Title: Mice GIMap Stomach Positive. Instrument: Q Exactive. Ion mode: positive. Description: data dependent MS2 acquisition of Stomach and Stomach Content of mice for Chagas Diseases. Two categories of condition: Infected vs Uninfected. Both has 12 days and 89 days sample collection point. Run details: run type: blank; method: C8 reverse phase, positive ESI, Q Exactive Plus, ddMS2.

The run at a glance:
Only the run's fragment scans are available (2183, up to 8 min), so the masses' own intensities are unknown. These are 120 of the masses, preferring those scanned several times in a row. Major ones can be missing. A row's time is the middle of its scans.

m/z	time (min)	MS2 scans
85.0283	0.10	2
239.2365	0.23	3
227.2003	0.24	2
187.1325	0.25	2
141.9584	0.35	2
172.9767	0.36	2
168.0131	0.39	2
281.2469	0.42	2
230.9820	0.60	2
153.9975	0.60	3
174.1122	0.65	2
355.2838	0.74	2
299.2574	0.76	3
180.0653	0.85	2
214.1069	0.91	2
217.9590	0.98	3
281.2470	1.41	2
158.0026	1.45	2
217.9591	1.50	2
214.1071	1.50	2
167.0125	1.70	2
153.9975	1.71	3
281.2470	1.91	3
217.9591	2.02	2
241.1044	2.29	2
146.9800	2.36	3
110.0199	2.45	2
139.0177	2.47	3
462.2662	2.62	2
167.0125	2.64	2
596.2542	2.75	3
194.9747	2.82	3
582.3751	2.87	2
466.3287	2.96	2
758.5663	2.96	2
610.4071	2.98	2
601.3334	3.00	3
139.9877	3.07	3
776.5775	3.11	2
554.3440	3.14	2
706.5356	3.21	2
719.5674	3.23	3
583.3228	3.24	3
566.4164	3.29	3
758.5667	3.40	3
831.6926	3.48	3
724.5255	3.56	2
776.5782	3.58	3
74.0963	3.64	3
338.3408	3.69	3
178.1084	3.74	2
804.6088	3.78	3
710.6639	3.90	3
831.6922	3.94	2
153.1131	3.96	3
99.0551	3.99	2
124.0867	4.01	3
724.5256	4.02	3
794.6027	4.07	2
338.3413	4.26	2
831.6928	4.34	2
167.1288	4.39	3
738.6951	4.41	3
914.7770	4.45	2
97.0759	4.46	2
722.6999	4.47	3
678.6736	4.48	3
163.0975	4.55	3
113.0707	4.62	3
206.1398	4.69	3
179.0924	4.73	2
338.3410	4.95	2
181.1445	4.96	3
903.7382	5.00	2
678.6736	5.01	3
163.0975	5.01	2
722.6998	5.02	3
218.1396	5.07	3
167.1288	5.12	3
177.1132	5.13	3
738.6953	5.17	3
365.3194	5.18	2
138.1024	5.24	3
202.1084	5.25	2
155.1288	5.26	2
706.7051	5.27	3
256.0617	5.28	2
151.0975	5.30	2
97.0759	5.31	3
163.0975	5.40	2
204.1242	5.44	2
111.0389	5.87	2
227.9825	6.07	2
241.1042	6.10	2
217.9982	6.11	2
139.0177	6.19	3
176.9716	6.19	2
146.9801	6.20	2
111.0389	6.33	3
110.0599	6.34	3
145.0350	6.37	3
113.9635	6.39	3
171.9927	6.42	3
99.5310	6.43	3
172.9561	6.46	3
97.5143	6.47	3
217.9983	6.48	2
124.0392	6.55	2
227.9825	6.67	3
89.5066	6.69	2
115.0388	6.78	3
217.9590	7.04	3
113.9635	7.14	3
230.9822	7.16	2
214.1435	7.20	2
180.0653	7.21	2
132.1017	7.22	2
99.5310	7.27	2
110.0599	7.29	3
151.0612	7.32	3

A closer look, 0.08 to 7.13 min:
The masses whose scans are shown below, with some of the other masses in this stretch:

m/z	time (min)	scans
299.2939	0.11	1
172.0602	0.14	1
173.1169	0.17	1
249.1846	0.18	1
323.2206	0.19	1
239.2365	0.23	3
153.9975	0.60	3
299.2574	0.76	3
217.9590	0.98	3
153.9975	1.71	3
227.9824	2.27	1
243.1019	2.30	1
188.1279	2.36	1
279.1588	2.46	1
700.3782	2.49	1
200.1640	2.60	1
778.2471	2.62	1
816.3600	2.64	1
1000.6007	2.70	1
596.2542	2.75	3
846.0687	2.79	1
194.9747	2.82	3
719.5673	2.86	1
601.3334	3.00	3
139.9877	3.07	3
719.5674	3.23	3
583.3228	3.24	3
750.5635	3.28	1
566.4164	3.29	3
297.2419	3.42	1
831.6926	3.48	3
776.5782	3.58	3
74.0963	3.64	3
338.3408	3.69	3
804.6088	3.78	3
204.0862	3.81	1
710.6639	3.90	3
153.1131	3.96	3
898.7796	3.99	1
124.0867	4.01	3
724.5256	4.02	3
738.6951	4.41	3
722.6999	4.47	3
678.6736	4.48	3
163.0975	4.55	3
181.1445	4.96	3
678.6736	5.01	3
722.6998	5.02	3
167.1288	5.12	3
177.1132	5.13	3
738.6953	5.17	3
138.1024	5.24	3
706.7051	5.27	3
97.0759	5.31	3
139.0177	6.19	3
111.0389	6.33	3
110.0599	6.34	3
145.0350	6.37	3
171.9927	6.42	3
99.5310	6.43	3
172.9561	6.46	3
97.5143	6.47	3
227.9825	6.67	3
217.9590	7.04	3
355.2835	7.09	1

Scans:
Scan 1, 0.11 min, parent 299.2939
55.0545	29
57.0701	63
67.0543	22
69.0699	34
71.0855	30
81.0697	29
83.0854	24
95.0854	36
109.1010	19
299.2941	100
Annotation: C19H39O2+; most likely C19H38O2 as [M+H]+. No structure assigned. (p = 0.95). Class: Fatty Acyls.
Annotated peaks:
299.2941 C19H39O2+ precursor
109.1010 C8H13+
95.0854 C7H11+
83.0854 C6H11+
81.0697 C6H9+
71.0855 C5H11+
69.0699 C5H9+
67.0543 C5H7+
57.0701 C4H9+
55.0545 C4H7+

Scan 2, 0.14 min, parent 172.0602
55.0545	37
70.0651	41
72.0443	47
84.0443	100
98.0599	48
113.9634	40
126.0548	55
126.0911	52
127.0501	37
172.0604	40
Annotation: The ion is C7H10NO4+. (p = 1.00).
Annotated peaks:
172.0604 C7H10NO4+ precursor
126.0548 C6H8NO2+
98.0599 C5H8NO+
84.0443 C4H6NO+
72.0443 C3H6NO+
70.0651 C4H8N+
55.0545 C4H7+

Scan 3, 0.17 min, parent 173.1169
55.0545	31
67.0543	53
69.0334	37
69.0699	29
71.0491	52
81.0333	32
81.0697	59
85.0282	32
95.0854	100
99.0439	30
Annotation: Precursor ion composition C9H17O3+; no structure assigned.
Annotated peaks:
99.0439 C5H7O2+
95.0854 C7H11+
85.0282 C4H5O2+
81.0697 C6H9+
81.0333 C5H5O+
71.0491 C4H7O+
69.0699 C5H9+
69.0334 C4H5O+
67.0543 C5H7+
55.0545 C4H7+

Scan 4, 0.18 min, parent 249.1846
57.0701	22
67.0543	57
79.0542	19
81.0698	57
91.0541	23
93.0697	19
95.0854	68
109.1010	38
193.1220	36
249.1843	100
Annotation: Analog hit: b-Caryophyllene oxide | C=C1CCC2OC2(C)CCC2C1CC2(C)C | [M+H]+ | delta +27.9949 | +CO. Ion C16H25O2+, neutral C16H24O2. The formula is firmer than the structure.
Annotated peaks:
249.1843 C16H25O2+ precursor
193.1220 C12H17O2+
109.1010 C8H13+
95.0854 C7H11+
93.0697 C7H9+
91.0541 C7H7+
81.0698 C6H9+
79.0542 C6H7+
67.0543 C5H7+
57.0701 C4H9+

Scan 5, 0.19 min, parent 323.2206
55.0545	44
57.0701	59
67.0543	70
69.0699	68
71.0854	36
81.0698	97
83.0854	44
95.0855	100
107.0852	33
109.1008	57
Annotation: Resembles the [M+H]+ spectrum of FA 20:3;O2 (m/z 339.2530); the precursor differs by -CH4. So [M+H]+ of C19H30O4. The link is tentative.
Annotated peaks:
109.1008 C8H13+
107.0852 C8H11+
95.0855 C7H11+
83.0854 C6H11+
81.0698 C6H9+
71.0854 C5H11+
69.0699 C5H9+
67.0543 C5H7+
57.0701 C4H9+
55.0545 C4H7+

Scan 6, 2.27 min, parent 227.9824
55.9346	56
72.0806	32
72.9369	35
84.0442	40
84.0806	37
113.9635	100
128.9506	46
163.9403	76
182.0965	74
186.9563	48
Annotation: Likely inorganic or metal-containing ion. (p = 0.80)

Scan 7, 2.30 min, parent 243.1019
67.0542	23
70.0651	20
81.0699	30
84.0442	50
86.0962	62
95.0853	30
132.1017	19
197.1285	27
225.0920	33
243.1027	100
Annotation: Losses from the precursor: H2O to 225.0920. Fragments with one fitting formula: 132.1017 C6H14NO2+, 95.0853 C7H11+, 86.0962 C5H12N+, 84.0442 C4H6NO+, 81.0699 C6H9+, 70.0651 C4H8N+, 67.0542 C5H7+.

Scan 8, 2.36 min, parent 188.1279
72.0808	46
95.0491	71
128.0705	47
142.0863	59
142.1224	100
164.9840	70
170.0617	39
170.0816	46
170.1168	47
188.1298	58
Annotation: Losses from the precursor: H2O to 170.1168, CH2O2 to 142.1224, C2H6O to 142.0863. Fragments with one fitting formula: 142.1224 C8H16NO+, 142.0863 C7H12NO2+, 128.0705 C6H10NO2+, 72.0808 C4H10N+.

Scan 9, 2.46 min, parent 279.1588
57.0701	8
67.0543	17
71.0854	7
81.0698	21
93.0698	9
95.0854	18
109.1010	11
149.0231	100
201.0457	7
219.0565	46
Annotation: C16H23O4+; most likely C16H22O4 as [M+H]+. No structure assigned. (p = 0.96). Class: Benzene and substituted derivatives.
Annotated peaks:
149.0231 C8H5O3+
109.1010 C8H13+
95.0854 C7H11+
93.0698 C7H9+
81.0698 C6H9+
71.0854 C5H11+
67.0543 C5H7+
57.0701 C4H9+

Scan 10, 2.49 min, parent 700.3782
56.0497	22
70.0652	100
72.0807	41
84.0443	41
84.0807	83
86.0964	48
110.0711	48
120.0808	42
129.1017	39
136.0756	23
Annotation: Ranked ion formulas (unconfirmed): C37H54N3O10+ 0.10. Fragments with one fitting formula: 136.0756 C8H10NO+, 129.1017 C6H13N2O+, 120.0808 C8H10N+, 110.0711 C5H8N3+, 86.0964 C5H12N+, 84.0807 C5H10N+, 84.0443 C4H6NO+, 72.0807 C4H10N+, 70.0652 C4H8N+, 56.0497 C3H6N+.

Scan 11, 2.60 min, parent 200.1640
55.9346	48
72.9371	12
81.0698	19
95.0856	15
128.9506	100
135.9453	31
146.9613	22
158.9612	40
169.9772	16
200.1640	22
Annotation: The ion is C11H22NO2+. This scan alone may not settle the call. Much of the strong signal is not assigned to this ion.

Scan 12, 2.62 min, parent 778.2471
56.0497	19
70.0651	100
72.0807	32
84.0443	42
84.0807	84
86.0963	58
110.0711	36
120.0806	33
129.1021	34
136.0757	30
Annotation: Fragments with one fitting formula: 136.0757 C8H10NO+, 129.1021 C6H13N2O+, 120.0806 C8H10N+, 110.0711 C5H8N3+, 86.0963 C5H12N+, 84.0807 C5H10N+, 84.0443 C4H6NO+, 72.0807 C4H10N+, 70.0651 C4H8N+, 56.0497 C3H6N+.

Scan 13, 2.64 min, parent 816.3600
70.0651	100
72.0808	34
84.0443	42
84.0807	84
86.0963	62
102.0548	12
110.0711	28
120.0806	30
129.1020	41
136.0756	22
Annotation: Fragments with one fitting formula: 136.0756 C8H10NO+, 129.1020 C6H13N2O+, 120.0806 C8H10N+, 110.0711 C5H8N3+, 102.0548 C4H8NO2+, 86.0963 C5H12N+, 84.0807 C5H10N+, 84.0443 C4H6NO+, 72.0808 C4H10N+, 70.0651 C4H8N+.

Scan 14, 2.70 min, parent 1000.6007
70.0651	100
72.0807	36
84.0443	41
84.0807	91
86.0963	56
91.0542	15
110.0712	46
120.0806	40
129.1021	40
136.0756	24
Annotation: Fragments with one fitting formula: 136.0756 C8H10NO+, 129.1021 C6H13N2O+, 120.0806 C8H10N+, 110.0712 C5H8N3+, 91.0542 C7H7+, 86.0963 C5H12N+, 84.0807 C5H10N+, 84.0443 C4H6NO+, 72.0807 C4H10N+, 70.0651 C4H8N+.

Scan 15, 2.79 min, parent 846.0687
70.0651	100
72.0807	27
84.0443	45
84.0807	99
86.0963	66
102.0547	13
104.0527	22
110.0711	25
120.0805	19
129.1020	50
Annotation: Fragments with one fitting formula: 129.1020 C6H13N2O+, 120.0805 C8H10N+, 110.0711 C5H8N3+, 102.0547 C4H8NO2+, 86.0963 C5H12N+, 84.0807 C5H10N+, 84.0443 C4H6NO+, 72.0807 C4H10N+, 70.0651 C4H8N+.

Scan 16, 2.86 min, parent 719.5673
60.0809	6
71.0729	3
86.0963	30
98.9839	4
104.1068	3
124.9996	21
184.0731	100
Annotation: C39H80N2O7P+; most likely C39H79N2O7P as [M+H]+. No structure assigned. (p = 0.87).
Annotated peaks:
184.0731 C5H15NO4P+
124.9996 C2H6O4P+
86.0963 C5H12N+
60.0809 C3H10N+

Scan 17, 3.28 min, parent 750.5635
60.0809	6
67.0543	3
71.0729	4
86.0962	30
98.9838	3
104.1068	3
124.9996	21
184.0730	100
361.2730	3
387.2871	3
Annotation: The ion is C40H81NO9P+. (p = 1.00). Class: Glycerophospholipids.
Annotated peaks:
184.0730 C5H15NO4P+
124.9996 C2H6O4P+
86.0962 C5H12N+
60.0809 C3H10N+

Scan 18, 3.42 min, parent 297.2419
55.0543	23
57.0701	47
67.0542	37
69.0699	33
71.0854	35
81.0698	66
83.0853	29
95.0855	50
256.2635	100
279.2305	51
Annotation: The ion is C18H33O3+. (p = 1.00).
Annotated peaks:
279.2305 C18H31O2+
95.0855 C7H11+
83.0853 C6H11+
81.0698 C6H9+
71.0854 C5H11+
69.0699 C5H9+
67.0542 C5H7+
57.0701 C4H9+
55.0543 C4H7+

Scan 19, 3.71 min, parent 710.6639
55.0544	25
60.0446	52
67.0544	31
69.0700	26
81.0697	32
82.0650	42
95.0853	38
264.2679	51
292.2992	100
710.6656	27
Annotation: Best ion formula, uncertain: C44H88NO5+. (p = 0.71).
Annotated peaks:
710.6656 C44H88NO5+ precursor
292.2992 C20H38N+
264.2679 C18H34N+
95.0853 C7H11+
82.0650 C5H8N+
81.0697 C6H9+
69.0700 C5H9+
67.0544 C5H7+
60.0446 C2H6NO+
55.0544 C4H7+

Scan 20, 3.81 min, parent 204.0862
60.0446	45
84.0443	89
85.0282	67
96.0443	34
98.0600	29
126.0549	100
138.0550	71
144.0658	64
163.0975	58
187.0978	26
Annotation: Tentatively N-acetylglucosamine, CC(=O)NC1C(O)OC(CO)C(O)C1O (C8H15NO6, [M+H-H2O]+). (p = 0.55). Class: Organooxygen compounds.
Structure candidates, most likely first:
0.55 N-acetylglucosamine, CC(=O)NC1C(O)OC(CO)C(O)C1O as [M+H-H2O]+
0.09 N-Acetyl-glucopyranosylamine, CC(=O)NC1OC(CO)C(O)C(O)C1O as [M+H-H2O]+
0.03 CC1=NC2C(O1)OC(CO)C(O)C2O as [M+H]+
0.33 not listed
Annotated peaks:
144.0658 C6H10NO3+
138.0550 C7H8NO2+
126.0549 C6H8NO2+
98.0600 C5H8NO+
96.0443 C5H6NO+
85.0282 C4H5O2+
84.0443 C4H6NO+
60.0446 C2H6NO+

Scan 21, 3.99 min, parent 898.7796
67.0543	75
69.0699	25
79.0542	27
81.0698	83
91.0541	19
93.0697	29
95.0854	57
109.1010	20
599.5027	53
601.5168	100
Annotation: Best ion formula, uncertain: C57H104NO6+.
Annotated peaks:
601.5168 C39H69O4+
599.5027 C39H67O4+
109.1010 C8H13+
95.0854 C7H11+
93.0697 C7H9+
91.0541 C7H7+
81.0698 C6H9+
79.0542 C6H7+
69.0699 C5H9+
67.0543 C5H7+

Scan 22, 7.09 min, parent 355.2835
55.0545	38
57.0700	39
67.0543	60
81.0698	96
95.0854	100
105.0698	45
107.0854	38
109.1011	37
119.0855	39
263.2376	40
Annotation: The ion is C21H39O4+. (p = 1.00).
Annotated peaks:
119.0855 C9H11+
109.1011 C8H13+
107.0854 C8H11+
105.0698 C8H9+
95.0854 C7H11+
81.0698 C6H9+
67.0543 C5H7+
57.0700 C4H9+
55.0545 C4H7+

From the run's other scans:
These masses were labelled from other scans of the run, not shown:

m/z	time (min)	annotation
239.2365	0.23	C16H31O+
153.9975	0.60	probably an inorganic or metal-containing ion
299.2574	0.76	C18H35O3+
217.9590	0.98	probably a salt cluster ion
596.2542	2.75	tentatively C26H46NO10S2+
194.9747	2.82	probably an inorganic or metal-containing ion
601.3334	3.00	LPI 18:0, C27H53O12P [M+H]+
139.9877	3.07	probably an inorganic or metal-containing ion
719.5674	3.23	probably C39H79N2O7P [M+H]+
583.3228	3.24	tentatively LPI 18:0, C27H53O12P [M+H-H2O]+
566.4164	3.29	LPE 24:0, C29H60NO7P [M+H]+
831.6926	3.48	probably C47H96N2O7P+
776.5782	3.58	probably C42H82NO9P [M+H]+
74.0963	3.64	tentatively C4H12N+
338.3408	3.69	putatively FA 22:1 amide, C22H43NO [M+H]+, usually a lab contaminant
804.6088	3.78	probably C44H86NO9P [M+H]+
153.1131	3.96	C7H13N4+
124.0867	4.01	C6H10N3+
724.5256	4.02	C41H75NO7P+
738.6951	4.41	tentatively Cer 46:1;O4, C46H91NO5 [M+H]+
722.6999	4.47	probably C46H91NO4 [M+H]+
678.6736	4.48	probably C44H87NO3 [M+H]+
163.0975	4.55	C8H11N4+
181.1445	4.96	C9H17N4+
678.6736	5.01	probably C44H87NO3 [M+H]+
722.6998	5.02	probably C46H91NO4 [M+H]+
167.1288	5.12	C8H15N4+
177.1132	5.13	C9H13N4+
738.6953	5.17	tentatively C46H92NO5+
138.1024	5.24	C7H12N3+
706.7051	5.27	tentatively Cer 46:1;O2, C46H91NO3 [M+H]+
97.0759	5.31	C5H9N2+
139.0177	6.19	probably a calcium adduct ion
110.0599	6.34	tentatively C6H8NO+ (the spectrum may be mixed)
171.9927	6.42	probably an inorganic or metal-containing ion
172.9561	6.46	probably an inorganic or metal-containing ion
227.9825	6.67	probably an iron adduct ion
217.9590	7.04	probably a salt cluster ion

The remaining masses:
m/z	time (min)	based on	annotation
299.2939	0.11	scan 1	probably C19H38O2 [M+H]+
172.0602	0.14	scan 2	C7H10NO4+
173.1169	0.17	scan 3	C9H17O3+
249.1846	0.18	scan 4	probably C16H24O2 [M+H]+
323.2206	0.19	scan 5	probably C19H30O4 [M+H]+
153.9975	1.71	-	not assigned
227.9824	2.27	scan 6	probably an inorganic or metal-containing ion
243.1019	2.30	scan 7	not assigned
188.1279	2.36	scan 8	not assigned
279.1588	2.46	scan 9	probably C16H22O4 [M+H]+
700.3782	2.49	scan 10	not assigned
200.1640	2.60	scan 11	probably C11H22NO2+ (the spectrum may be mixed)
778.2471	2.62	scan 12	not assigned
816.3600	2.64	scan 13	not assigned
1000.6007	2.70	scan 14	not assigned
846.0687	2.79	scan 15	not assigned
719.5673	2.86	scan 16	probably C39H79N2O7P [M+H]+
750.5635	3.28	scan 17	C40H81NO9P+
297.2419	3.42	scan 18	C18H33O3+
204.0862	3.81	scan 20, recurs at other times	tentatively N-acetylglucosamine, C8H15NO6 [M+H-H2O]+ (perhaps background, or a peak's tail)
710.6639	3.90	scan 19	tentatively C44H88NO5+
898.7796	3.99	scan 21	tentatively C57H104NO6+
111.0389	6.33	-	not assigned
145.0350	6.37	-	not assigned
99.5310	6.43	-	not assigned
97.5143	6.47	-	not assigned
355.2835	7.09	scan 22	C21H39O4+